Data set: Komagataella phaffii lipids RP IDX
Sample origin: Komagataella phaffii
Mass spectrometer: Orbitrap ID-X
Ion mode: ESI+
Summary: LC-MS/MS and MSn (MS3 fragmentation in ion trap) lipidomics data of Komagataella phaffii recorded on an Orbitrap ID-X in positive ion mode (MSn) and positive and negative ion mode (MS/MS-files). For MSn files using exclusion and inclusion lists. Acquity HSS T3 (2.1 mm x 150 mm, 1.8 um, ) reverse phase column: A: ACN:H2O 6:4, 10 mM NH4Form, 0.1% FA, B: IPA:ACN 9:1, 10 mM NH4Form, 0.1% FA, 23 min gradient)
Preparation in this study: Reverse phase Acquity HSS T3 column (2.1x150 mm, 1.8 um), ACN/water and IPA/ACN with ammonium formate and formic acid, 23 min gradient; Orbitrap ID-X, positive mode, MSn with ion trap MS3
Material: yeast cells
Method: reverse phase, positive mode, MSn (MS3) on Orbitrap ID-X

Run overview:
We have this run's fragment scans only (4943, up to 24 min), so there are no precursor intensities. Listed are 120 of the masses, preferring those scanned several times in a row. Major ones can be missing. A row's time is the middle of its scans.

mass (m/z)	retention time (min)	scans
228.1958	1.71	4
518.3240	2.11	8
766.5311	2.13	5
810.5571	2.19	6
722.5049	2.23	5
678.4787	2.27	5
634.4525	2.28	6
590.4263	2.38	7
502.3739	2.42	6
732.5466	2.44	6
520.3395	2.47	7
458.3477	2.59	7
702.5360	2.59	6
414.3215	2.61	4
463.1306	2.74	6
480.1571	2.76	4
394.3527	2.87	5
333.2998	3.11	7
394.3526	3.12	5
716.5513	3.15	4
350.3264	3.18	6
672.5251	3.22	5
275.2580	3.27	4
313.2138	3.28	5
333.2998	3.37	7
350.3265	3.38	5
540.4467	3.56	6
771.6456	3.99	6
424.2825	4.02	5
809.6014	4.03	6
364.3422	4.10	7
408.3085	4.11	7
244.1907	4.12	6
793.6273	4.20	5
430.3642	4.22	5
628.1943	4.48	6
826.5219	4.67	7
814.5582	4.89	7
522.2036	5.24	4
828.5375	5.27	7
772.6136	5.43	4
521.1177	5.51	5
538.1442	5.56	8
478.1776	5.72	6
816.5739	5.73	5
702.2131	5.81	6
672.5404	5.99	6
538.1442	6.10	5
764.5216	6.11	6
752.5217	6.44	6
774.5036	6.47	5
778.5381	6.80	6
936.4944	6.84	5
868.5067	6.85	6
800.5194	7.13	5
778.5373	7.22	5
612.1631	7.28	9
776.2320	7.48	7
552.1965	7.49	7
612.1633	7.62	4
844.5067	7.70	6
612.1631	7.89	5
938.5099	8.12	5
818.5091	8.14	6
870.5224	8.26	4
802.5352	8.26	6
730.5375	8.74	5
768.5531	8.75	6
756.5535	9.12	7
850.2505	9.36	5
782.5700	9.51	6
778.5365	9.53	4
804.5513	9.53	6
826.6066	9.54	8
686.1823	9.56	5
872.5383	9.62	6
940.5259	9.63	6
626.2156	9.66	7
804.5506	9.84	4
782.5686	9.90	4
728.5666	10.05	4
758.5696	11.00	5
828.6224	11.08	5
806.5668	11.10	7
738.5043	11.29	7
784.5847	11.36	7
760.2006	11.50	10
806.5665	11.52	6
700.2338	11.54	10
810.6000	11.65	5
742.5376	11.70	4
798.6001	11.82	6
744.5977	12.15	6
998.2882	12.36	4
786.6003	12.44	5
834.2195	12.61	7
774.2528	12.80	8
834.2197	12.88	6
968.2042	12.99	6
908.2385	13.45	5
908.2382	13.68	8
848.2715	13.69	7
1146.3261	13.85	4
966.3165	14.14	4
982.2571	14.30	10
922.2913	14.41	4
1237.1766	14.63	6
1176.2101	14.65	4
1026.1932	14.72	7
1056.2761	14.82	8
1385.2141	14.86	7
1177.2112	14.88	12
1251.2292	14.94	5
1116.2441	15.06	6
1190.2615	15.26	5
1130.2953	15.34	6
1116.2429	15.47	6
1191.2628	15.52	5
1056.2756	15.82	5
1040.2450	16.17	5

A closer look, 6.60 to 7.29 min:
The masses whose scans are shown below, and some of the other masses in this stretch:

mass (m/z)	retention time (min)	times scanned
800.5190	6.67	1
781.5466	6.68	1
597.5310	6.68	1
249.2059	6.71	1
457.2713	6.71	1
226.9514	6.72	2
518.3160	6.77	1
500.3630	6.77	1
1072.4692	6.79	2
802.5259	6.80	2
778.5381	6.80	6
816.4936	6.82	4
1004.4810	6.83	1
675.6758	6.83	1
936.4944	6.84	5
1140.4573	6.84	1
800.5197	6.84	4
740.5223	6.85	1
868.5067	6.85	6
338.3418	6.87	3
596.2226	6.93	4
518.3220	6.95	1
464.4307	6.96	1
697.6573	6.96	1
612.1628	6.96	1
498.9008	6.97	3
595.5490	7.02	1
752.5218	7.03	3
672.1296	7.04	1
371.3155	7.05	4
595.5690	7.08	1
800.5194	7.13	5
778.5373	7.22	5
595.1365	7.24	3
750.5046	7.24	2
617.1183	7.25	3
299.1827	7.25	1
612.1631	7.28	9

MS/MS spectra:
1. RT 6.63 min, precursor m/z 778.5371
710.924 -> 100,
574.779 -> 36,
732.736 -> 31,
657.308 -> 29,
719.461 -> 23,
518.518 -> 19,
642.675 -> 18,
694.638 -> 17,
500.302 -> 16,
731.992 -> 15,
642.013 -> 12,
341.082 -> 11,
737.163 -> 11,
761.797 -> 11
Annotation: Best ion formula, uncertain: C44H77NO8P+. A better scan would help confirm this. Some main peaks are unassigned, so the spectrum may be mixed.

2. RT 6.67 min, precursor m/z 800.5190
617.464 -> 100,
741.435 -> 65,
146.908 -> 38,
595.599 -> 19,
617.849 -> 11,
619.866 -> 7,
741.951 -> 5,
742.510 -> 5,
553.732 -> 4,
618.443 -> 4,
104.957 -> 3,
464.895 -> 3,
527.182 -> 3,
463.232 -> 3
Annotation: Best ion formula, uncertain: C44H76NNaO8P+. This ion alone may not settle the call.

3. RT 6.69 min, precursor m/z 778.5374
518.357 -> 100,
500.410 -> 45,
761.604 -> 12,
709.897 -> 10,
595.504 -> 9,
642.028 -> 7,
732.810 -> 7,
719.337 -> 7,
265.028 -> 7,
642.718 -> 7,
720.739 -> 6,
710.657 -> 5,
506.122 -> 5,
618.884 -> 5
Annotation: Best ion formula, uncertain: C44H77NO8P+.

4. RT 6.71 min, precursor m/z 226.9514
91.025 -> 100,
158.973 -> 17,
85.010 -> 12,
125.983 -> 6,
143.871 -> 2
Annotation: Reads as salt cluster ion. A better scan would help confirm this.

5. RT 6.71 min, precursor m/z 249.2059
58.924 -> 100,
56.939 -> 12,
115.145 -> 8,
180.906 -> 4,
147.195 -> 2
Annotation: The ion is C13H29O4+. A better scan would help confirm this. Some main peaks are unassigned, so the spectrum may be mixed.

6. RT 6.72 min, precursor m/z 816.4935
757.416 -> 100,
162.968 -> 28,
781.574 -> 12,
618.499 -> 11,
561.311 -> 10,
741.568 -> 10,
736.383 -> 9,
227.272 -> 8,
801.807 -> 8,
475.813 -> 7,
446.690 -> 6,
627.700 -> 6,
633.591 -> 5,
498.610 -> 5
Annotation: Best ion formula, uncertain: C44H76KNO8P+. This ion alone may not settle the call.

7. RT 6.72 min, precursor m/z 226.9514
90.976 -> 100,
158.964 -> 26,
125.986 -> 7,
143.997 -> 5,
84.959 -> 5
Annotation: Reads as salt cluster ion.

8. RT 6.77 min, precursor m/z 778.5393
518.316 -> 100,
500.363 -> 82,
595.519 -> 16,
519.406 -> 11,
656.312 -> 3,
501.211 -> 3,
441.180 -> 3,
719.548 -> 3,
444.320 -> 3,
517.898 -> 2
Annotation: A weak lead: PC 36:6, C44H76NO8P, [M+H]+. A better scan would help confirm this.
Annotated peaks:
- 518.316 C30H47O5P+•
- 519.406 C35H53NO2+•
- 595.519 C37H72O3P+

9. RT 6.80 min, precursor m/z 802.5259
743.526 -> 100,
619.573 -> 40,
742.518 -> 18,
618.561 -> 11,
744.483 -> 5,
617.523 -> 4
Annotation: Best ion formula, uncertain: C44H76NNaO8P+. The selected precursor is its M+2 isotope peak.

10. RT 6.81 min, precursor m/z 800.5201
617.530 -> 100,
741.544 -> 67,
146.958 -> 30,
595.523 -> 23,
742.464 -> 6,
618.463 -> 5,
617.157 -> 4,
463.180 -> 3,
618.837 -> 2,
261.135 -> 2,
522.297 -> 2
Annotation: Appears at about the same time as scan 8, and the two masses fit one molecule, C44H76NO8P, as [M+H]+ there and [M+Na]+ here. So this ion is probably C44H76NNaO8P+.

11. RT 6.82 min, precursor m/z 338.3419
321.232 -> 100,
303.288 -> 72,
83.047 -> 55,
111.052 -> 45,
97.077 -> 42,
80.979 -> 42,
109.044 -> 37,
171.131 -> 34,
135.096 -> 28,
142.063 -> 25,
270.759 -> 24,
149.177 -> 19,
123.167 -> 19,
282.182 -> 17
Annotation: The ion is C22H44NO+. A better scan would help confirm this. Some main peaks are unassigned, so the spectrum may be mixed.

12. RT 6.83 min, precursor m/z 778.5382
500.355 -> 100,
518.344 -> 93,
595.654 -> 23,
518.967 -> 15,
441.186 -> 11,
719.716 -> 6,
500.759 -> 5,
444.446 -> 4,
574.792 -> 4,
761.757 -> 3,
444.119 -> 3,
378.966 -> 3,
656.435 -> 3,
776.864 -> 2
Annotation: Best ion formula, uncertain: C44H77NO8P+. A better scan would help confirm this.

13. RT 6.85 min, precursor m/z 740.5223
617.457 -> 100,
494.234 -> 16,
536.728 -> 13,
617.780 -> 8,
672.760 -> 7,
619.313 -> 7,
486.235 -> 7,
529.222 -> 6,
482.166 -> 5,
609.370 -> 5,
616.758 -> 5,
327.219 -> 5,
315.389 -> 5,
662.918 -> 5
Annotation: Best ion formula, uncertain: C41H75NO8P+. Likely class: Glycerophospholipids.
Annotated peaks:
- 617.457 C37H64NO4P+•

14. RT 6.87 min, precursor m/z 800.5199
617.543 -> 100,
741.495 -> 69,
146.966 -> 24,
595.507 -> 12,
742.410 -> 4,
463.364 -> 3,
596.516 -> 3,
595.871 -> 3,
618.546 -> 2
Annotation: Appears at about the same time as scan 8, and together they fit one molecule, C44H76NO8P, as [M+H]+ there and [M+Na]+ here. That would make the ion C44H76NNaO8P+.

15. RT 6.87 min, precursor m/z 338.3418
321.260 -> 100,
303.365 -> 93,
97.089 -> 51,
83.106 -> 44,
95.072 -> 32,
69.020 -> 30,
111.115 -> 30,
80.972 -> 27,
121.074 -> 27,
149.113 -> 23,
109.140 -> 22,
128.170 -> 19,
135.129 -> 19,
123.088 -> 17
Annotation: The ion is C22H44NO+. A better scan would help confirm this. Some main peaks are unassigned, so the spectrum may be mixed.

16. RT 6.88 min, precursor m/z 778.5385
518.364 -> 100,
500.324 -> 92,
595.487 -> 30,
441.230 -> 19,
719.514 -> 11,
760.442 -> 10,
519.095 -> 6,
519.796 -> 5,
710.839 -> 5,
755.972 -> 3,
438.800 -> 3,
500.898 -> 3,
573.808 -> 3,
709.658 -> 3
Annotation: Best ion formula, uncertain: C44H77NO8P+. A better scan would help confirm this.

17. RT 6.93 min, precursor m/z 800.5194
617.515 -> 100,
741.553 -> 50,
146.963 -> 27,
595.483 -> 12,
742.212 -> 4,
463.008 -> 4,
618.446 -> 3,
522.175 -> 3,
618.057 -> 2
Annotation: Elutes with scan 8, and the two masses fit one molecule, C44H76NO8P, as [M+H]+ there and [M+Na]+ here. The ion is then C44H76NNaO8P+.
Annotated peaks:
- 617.515 C42H67NO2+•

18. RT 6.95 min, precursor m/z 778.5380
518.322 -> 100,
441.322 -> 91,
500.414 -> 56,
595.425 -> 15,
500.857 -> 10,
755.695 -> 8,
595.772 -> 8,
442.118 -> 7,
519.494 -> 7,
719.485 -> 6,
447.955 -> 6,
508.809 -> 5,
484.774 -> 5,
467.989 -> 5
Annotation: Best ion formula, uncertain: C44H77NO8P+. Likely class: Glycerophospholipids.
Annotated peaks:
- 441.322 C28H43NO3+•
- 518.322 C26H49NO7P+

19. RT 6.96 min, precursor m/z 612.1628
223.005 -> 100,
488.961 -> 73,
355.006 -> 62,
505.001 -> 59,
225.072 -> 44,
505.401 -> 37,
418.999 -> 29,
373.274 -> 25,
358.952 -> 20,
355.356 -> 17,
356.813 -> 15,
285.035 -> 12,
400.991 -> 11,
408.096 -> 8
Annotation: Reads as siloxane background ion. A better scan would help confirm this.

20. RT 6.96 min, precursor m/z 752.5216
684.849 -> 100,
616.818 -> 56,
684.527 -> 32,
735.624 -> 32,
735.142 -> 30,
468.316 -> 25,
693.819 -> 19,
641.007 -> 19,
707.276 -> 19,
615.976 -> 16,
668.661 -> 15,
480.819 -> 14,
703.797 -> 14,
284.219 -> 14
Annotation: Best ion formula, uncertain: C42H75NO8P+. A better scan would help confirm this. Some main peaks are unassigned, so the spectrum may be mixed.

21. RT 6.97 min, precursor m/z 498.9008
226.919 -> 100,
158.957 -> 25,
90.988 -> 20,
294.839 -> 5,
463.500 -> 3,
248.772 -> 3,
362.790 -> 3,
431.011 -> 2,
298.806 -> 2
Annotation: Reads as salt cluster ion.

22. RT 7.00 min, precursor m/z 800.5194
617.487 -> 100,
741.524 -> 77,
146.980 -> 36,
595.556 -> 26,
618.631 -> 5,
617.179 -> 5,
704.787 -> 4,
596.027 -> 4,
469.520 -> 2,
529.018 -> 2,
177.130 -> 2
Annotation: The ion is C44H76NNaO8P+. A better scan would help confirm this.

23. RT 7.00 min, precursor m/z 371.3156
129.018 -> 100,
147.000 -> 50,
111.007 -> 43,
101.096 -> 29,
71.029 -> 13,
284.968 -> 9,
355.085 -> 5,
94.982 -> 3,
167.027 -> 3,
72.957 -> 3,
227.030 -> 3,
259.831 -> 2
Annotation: By mass alone: 129.018 C5H5O4+, 111.007 C5H3O3+, 101.096 C6H13O+. No formula scored well. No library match.

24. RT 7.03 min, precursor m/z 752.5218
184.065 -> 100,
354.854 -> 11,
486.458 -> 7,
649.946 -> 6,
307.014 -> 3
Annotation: Best ion formula, uncertain: C42H75NO8P+.

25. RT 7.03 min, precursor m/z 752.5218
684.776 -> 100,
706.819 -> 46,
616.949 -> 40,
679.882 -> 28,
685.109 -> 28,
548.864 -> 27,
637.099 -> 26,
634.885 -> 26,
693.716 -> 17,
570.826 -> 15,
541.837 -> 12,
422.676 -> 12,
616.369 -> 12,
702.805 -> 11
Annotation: Best ion formula, uncertain: C42H75NO8P+. Some main peaks are unassigned, so the spectrum may be mixed.

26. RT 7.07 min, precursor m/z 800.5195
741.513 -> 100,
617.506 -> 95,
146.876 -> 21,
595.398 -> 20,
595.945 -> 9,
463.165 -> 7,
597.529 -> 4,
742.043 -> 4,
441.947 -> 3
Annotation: The ion is C44H76NNaO8P+. A better scan would help confirm this.

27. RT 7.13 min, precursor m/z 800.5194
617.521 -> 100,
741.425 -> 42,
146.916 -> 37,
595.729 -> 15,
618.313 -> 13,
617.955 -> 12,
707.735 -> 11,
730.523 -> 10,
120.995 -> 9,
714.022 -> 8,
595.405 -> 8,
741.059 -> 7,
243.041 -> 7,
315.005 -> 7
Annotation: The ion is C44H76NNaO8P+. A better scan would help confirm this.

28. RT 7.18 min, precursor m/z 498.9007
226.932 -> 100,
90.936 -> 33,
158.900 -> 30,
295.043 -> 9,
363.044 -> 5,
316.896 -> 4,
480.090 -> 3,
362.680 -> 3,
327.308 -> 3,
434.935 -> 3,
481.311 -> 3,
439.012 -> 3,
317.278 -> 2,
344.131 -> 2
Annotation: Reads as salt cluster ion. A better scan would help confirm this.

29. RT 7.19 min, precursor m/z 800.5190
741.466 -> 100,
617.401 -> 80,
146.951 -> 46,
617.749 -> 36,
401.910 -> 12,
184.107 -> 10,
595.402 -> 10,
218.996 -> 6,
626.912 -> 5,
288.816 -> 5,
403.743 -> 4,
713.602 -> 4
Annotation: Best ion formula, uncertain: C44H76NNaO8P+. A better scan would help confirm this.

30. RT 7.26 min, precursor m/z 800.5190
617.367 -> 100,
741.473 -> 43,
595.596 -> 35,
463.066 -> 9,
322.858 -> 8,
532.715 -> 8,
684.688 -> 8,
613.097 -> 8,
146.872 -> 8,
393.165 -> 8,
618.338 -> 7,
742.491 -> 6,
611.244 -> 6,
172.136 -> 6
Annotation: The ion is C44H76NNaO8P+. A better scan would help confirm this.

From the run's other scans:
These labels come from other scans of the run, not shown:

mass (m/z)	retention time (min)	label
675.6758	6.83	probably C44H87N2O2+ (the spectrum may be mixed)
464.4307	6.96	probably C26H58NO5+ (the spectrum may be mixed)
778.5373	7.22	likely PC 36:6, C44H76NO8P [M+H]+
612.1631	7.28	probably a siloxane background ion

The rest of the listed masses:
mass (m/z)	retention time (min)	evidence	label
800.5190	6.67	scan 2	tentatively C44H76NNaO8P+
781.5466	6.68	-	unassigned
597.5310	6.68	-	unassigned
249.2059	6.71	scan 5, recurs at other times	probably C13H29O4+ (the spectrum may be mixed) (perhaps background, or a peak's tail)
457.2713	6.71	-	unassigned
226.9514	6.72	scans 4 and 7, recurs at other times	probably a salt cluster ion (perhaps background, or a peak's tail)
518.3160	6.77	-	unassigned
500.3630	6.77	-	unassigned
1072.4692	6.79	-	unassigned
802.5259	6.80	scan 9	perhaps an isotope peak of C44H76NNaO8P+
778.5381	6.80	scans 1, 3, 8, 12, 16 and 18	tentatively PC 36:6, C44H76NO8P [M+H]+
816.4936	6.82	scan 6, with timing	probably [M+K]+ of the molecule that gives 778.5381 (tentatively PC 36:6)
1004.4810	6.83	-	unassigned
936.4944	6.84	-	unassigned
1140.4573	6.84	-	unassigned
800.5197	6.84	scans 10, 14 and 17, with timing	probably [M+Na]+ of the molecule that gives 778.5381 (tentatively PC 36:6)
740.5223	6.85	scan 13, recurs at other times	tentatively C41H75NO8P+ (perhaps background, or a peak's tail)
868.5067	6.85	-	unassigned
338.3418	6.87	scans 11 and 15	probably C22H44NO+ (the spectrum may be mixed)
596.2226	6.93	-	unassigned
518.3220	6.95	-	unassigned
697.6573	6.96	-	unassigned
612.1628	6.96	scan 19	probably a siloxane background ion
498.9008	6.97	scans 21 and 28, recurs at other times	probably a salt cluster ion (perhaps background, or a peak's tail)
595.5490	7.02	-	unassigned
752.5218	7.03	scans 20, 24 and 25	tentatively C42H75NO8P+ (the spectrum may be mixed)
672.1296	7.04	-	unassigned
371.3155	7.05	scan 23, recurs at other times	unassigned (perhaps background, or a peak's tail)
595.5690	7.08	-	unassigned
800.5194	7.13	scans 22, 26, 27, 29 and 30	probably C44H76NNaO8P+
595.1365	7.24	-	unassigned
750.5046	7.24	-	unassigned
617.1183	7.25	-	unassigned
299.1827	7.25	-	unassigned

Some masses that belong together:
- At 6.80 min, 3 masses probably come from one molecule, tentatively PC 36:6 (C44H76NO8P): 778.5381 [M+H]+, 800.5197 [M+Na]+ and 816.4936 [M+K]+.